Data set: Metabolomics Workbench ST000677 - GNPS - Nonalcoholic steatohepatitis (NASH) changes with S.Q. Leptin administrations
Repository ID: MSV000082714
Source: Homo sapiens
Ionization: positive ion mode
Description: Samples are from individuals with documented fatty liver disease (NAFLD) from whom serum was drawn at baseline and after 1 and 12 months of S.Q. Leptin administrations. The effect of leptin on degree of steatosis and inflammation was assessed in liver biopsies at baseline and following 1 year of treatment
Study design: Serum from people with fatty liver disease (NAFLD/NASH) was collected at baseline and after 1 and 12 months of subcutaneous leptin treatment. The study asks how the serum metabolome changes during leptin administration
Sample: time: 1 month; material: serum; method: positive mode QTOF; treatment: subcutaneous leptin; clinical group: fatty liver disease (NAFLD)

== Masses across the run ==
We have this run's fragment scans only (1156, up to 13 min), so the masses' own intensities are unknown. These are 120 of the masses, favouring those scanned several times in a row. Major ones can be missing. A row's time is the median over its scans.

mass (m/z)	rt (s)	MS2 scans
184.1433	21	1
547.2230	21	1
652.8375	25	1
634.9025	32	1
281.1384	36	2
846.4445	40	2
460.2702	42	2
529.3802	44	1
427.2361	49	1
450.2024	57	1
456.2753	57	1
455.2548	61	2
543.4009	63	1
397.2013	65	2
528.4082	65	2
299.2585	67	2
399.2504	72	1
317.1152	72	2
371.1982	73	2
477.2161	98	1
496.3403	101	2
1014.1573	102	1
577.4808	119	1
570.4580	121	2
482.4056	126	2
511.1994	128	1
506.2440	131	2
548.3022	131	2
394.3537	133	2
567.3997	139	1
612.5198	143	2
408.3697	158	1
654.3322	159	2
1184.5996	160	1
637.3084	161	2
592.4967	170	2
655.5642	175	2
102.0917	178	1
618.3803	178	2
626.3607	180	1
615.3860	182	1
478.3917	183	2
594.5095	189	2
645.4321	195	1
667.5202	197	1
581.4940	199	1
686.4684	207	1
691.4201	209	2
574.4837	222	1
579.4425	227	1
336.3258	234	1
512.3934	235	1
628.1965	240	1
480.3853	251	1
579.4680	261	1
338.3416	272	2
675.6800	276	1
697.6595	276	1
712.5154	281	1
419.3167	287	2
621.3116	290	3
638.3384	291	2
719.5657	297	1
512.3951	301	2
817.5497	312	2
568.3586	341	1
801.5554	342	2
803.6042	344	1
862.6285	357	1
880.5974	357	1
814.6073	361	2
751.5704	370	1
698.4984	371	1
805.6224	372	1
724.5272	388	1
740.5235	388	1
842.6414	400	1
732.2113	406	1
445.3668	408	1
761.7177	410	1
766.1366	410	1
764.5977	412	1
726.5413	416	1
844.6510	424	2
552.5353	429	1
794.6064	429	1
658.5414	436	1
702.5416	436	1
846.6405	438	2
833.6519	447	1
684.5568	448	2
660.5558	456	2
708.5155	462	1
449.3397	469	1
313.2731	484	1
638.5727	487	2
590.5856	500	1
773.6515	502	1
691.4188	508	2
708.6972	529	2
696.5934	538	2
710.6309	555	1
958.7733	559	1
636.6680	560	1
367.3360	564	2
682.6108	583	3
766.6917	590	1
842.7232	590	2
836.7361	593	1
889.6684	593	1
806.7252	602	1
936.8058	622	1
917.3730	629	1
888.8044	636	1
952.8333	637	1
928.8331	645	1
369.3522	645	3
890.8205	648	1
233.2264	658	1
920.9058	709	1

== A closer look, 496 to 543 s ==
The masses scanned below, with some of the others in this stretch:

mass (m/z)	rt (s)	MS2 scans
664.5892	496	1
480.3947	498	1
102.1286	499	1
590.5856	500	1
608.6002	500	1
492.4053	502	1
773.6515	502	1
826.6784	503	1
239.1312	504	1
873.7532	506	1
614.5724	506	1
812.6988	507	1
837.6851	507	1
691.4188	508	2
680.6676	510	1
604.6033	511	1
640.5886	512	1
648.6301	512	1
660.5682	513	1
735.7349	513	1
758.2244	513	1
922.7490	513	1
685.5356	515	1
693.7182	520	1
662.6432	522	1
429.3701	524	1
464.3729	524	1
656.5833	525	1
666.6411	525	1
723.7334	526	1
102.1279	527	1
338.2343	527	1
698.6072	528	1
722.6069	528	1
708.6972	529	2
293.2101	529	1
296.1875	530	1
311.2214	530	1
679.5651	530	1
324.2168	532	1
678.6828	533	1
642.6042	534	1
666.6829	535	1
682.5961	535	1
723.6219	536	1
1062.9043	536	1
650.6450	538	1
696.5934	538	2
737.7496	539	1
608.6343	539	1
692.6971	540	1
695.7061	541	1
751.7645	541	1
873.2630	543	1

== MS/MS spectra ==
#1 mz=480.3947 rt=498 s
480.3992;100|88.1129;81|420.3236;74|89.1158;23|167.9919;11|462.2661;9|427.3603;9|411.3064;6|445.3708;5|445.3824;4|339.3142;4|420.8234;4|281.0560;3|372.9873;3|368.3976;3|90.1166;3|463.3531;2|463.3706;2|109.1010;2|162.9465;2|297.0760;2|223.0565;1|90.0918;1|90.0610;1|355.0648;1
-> Fragments with one fitting formula: 88.1129 C5H14N+. Formula candidates: C31H50N3O+ 0.46.

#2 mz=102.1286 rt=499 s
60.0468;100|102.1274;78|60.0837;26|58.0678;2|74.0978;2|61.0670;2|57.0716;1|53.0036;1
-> Tentative composition C6H16N+.

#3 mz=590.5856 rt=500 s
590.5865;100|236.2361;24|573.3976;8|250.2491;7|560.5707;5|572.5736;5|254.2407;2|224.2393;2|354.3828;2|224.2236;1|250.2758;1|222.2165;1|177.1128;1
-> Tentatively the lipid Cer 39:1;O2 (C39H77NO3, [M+H-H2O]+). Confidence 0.64.
Annotated peaks: 590.5865: C39H76NO2+ (precursor) | 572.5736: C39H74NO+ | 236.2361: C16H30N+

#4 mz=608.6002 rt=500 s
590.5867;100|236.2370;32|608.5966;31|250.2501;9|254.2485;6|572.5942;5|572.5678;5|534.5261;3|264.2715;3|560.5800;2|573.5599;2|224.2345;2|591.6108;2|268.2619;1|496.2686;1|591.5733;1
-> Comes out with scan 3, and the two masses fit one molecule, C39H77NO3, as [M+H-H2O]+ there and [M+H]+ here. Tentatively the lipid Cer 39:1;O2 (C39H77NO3, [M+H]+). Confidence 0.62.
Annotated peaks: 608.5966: C39H78NO3+ (precursor) | 590.5867: C39H76NO2+ | 254.2485: C16H32NO+ | 236.2370: C16H30N+

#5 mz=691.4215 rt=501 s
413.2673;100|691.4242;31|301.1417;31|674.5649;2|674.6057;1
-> Tentative composition C40H60NaO8+. A better scan would help confirm this. Confidence 0.66.

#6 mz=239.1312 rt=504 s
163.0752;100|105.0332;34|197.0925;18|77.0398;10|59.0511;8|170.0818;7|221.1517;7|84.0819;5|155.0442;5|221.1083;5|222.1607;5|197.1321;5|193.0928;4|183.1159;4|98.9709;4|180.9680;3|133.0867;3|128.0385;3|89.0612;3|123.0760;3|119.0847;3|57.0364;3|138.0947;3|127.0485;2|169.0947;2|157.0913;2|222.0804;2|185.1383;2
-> Not annotated.

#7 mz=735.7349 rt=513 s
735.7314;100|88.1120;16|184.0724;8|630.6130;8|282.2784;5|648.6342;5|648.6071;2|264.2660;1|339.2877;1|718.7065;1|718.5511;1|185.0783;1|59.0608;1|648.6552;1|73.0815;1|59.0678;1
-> Fragments with one fitting formula: 88.1120 C5H14N+, 59.0608 C2H7N2+.

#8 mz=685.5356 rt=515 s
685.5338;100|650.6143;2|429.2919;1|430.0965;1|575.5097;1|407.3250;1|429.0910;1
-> Tentative composition C41H74NaO6+. A better scan would help confirm this.

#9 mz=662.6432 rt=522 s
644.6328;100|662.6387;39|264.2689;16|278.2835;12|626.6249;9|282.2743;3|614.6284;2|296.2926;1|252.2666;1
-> Tentatively the lipid Cer 43:2;O2 (C43H83NO3, [M+H]+). Confidence 0.59.
Annotated peaks: 662.6387: C43H84NO3+ (precursor) | 644.6328: C43H82NO2+ | 626.6249: C43H80NO+ | 278.2835: C19H36N+ | 264.2689: C18H34N+

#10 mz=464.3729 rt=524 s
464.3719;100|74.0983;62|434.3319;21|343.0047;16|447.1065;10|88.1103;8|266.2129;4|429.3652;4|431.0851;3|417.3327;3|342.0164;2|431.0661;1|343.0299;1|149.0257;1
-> Tentative composition C28H50NO4+. A better scan would help confirm this.

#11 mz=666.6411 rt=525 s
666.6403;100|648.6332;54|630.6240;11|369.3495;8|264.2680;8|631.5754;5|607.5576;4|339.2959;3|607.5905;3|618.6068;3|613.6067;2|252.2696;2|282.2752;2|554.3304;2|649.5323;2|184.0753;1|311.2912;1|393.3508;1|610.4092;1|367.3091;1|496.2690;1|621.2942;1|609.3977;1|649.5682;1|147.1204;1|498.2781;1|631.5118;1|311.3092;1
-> Tentative composition C42H84NO4+. A better scan would help confirm this.

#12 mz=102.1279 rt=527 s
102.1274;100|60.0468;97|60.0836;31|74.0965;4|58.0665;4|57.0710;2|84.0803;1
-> Tentative composition C6H16N+. Much of the strong signal is not assigned to this ion.

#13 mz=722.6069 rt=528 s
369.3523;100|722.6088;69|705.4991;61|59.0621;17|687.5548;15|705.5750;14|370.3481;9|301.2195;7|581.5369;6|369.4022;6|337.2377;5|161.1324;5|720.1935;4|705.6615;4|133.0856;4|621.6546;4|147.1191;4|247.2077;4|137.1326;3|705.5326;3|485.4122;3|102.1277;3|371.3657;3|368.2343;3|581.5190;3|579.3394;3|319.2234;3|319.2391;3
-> Ion formula C47H80NO4+; adduct and structure open. A better scan would help confirm this.

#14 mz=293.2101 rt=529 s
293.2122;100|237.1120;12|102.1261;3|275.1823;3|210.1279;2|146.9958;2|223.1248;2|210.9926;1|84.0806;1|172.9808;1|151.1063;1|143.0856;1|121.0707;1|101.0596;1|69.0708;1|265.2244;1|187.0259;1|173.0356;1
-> Fragments with one fitting formula: 84.0806 C5H10N+.

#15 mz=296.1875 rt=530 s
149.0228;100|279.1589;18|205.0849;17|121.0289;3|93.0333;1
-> Likely Dibutyl phthalate, CCCCOC(=O)c1ccccc1C(=O)OCCCC or a close isomer (C16H22O4, [M+NH4]+). Confidence 0.90. Class: Benzene and substituted derivatives.
Annotated peaks: 279.1589: C16H23O4+ | 149.0228: C8H5O3+
Structure candidates for C16H22O4 [M+NH4]+, most likely first: Dibutyl phthalate, CCCCOC(=O)c1ccccc1C(=O)OCCCC 0.45 | Diisobutyl phthalate, CC(C)COC(=O)c1ccccc1C(=O)OCC(C)C 0.03 | none of these 0.52

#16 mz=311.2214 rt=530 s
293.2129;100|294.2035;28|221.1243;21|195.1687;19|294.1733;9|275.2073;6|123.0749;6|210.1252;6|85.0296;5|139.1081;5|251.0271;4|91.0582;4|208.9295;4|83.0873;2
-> Tentative composition C18H31O4+. This spectrum alone may not be enough to confirm it.

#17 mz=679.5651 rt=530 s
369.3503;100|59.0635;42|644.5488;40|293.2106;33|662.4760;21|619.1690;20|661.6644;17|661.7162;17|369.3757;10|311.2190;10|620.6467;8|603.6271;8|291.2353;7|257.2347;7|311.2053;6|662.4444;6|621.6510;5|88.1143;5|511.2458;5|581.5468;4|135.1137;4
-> Tentative composition C45H75O4+. Confidence 0.67. Class: Steroids and steroid derivatives. A better scan would help confirm this.
Annotated peaks: 644.5488: C45H72O2+• | 369.3503: C27H45+ | 293.2106: C18H29O3+

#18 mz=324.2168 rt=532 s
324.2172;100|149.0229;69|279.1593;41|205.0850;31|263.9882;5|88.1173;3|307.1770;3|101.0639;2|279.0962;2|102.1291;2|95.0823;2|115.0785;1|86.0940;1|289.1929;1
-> Tentative composition C18H30NO4+. This spectrum alone may not be enough to confirm it. Confidence 0.75.
Annotated peaks: 324.2172: C18H30NO4+ (precursor) | 279.1593: C16H23O4+ | 149.0229: C8H5O3+
Structure candidates for C18H26O4 [M+NH4]+, most likely first: Dipentyl phthalate, CCCCCOC(=O)c1ccccc1C(=O)OCCCCC 0.28 | none of these 0.72

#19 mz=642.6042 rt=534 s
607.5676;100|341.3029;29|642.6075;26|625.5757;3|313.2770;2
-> Tentative composition C39H80NO5+.
Annotated peaks: 642.6075: C39H80NO5+ (precursor) | 607.5676: C39H75O4+ | 341.3029: C21H41O3+

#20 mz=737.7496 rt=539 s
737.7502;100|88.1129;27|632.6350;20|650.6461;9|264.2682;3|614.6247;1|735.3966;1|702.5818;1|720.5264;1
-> Fragments with one fitting formula: 88.1129 C5H14N+. Formula candidates: C47H97N2O3+ 0.42.

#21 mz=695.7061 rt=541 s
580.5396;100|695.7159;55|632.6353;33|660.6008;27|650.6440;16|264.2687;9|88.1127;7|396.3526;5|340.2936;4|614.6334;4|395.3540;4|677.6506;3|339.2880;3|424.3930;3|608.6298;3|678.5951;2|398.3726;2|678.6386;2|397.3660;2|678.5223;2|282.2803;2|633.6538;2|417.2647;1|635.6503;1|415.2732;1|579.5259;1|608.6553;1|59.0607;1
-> Losses from the precursor: C2H7N to 650.6440. Fragments with one fitting formula: 88.1127 C5H14N+.

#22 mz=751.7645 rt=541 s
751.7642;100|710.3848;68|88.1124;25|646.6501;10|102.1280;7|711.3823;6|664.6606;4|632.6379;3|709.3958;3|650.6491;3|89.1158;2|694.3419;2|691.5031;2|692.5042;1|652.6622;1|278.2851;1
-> Fragments with one fitting formula: 102.1280 C6H16N+, 88.1124 C5H14N+.

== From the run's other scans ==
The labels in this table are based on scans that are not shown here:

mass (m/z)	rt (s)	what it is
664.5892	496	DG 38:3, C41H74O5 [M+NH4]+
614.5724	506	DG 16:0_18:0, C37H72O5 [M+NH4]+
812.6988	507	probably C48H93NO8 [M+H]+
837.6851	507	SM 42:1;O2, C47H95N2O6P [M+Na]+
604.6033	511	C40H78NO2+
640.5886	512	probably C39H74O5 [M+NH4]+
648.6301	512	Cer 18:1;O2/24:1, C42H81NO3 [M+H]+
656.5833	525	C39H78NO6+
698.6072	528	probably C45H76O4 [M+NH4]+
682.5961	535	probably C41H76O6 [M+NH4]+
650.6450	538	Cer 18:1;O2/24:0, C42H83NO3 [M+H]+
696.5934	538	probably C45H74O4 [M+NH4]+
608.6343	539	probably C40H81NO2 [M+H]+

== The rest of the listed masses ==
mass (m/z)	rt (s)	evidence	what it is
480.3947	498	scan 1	unlabelled
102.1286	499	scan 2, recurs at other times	tentatively C6H16N+ (perhaps background, or a peak's tail)
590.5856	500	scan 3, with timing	probably [M+H-H2O]+ of the molecule that gives 608.6002 (tentatively Cer 39:1;O2)
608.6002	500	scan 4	tentatively Cer 39:1;O2, C39H77NO3 [M+H]+
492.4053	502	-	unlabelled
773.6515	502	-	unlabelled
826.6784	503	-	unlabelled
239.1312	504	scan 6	unlabelled
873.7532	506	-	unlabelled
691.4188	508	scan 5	tentatively C40H60NaO8+
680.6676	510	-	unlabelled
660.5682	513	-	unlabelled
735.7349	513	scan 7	unlabelled
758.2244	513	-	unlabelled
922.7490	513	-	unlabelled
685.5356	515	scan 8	tentatively C41H74NaO6+
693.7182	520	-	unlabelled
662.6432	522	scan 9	tentatively Cer 43:2;O2, C43H83NO3 [M+H]+
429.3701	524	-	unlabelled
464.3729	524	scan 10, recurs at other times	tentatively C28H50NO4+ (perhaps background, or a peak's tail)
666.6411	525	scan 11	tentatively C42H84NO4+
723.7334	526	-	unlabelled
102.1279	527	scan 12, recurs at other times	tentatively C6H16N+ (the spectrum may be mixed) (perhaps background, or a peak's tail)
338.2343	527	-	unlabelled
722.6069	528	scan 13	probably C47H80NO4+
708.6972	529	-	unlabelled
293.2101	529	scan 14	unlabelled
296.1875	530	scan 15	likely Dibutyl phthalate or an isomer, C16H22O4 [M+NH4]+, usually a lab contaminant
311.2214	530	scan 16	tentatively C18H31O4+
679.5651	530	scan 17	tentatively C45H75O4+
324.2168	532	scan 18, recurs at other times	tentatively C18H30NO4+ (perhaps background, or a peak's tail)
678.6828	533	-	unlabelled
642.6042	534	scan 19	tentatively C39H80NO5+
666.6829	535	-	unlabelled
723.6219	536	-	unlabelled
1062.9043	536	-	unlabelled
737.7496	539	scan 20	unlabelled
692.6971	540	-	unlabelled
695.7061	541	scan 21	unlabelled
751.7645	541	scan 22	unlabelled
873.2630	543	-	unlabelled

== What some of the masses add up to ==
- At 500 s, 2 masses probably come from one molecule, tentatively Cer 39:1;O2 (C39H77NO3): 608.6002 [M+H]+ and 590.5856 [M+H-H2O]+.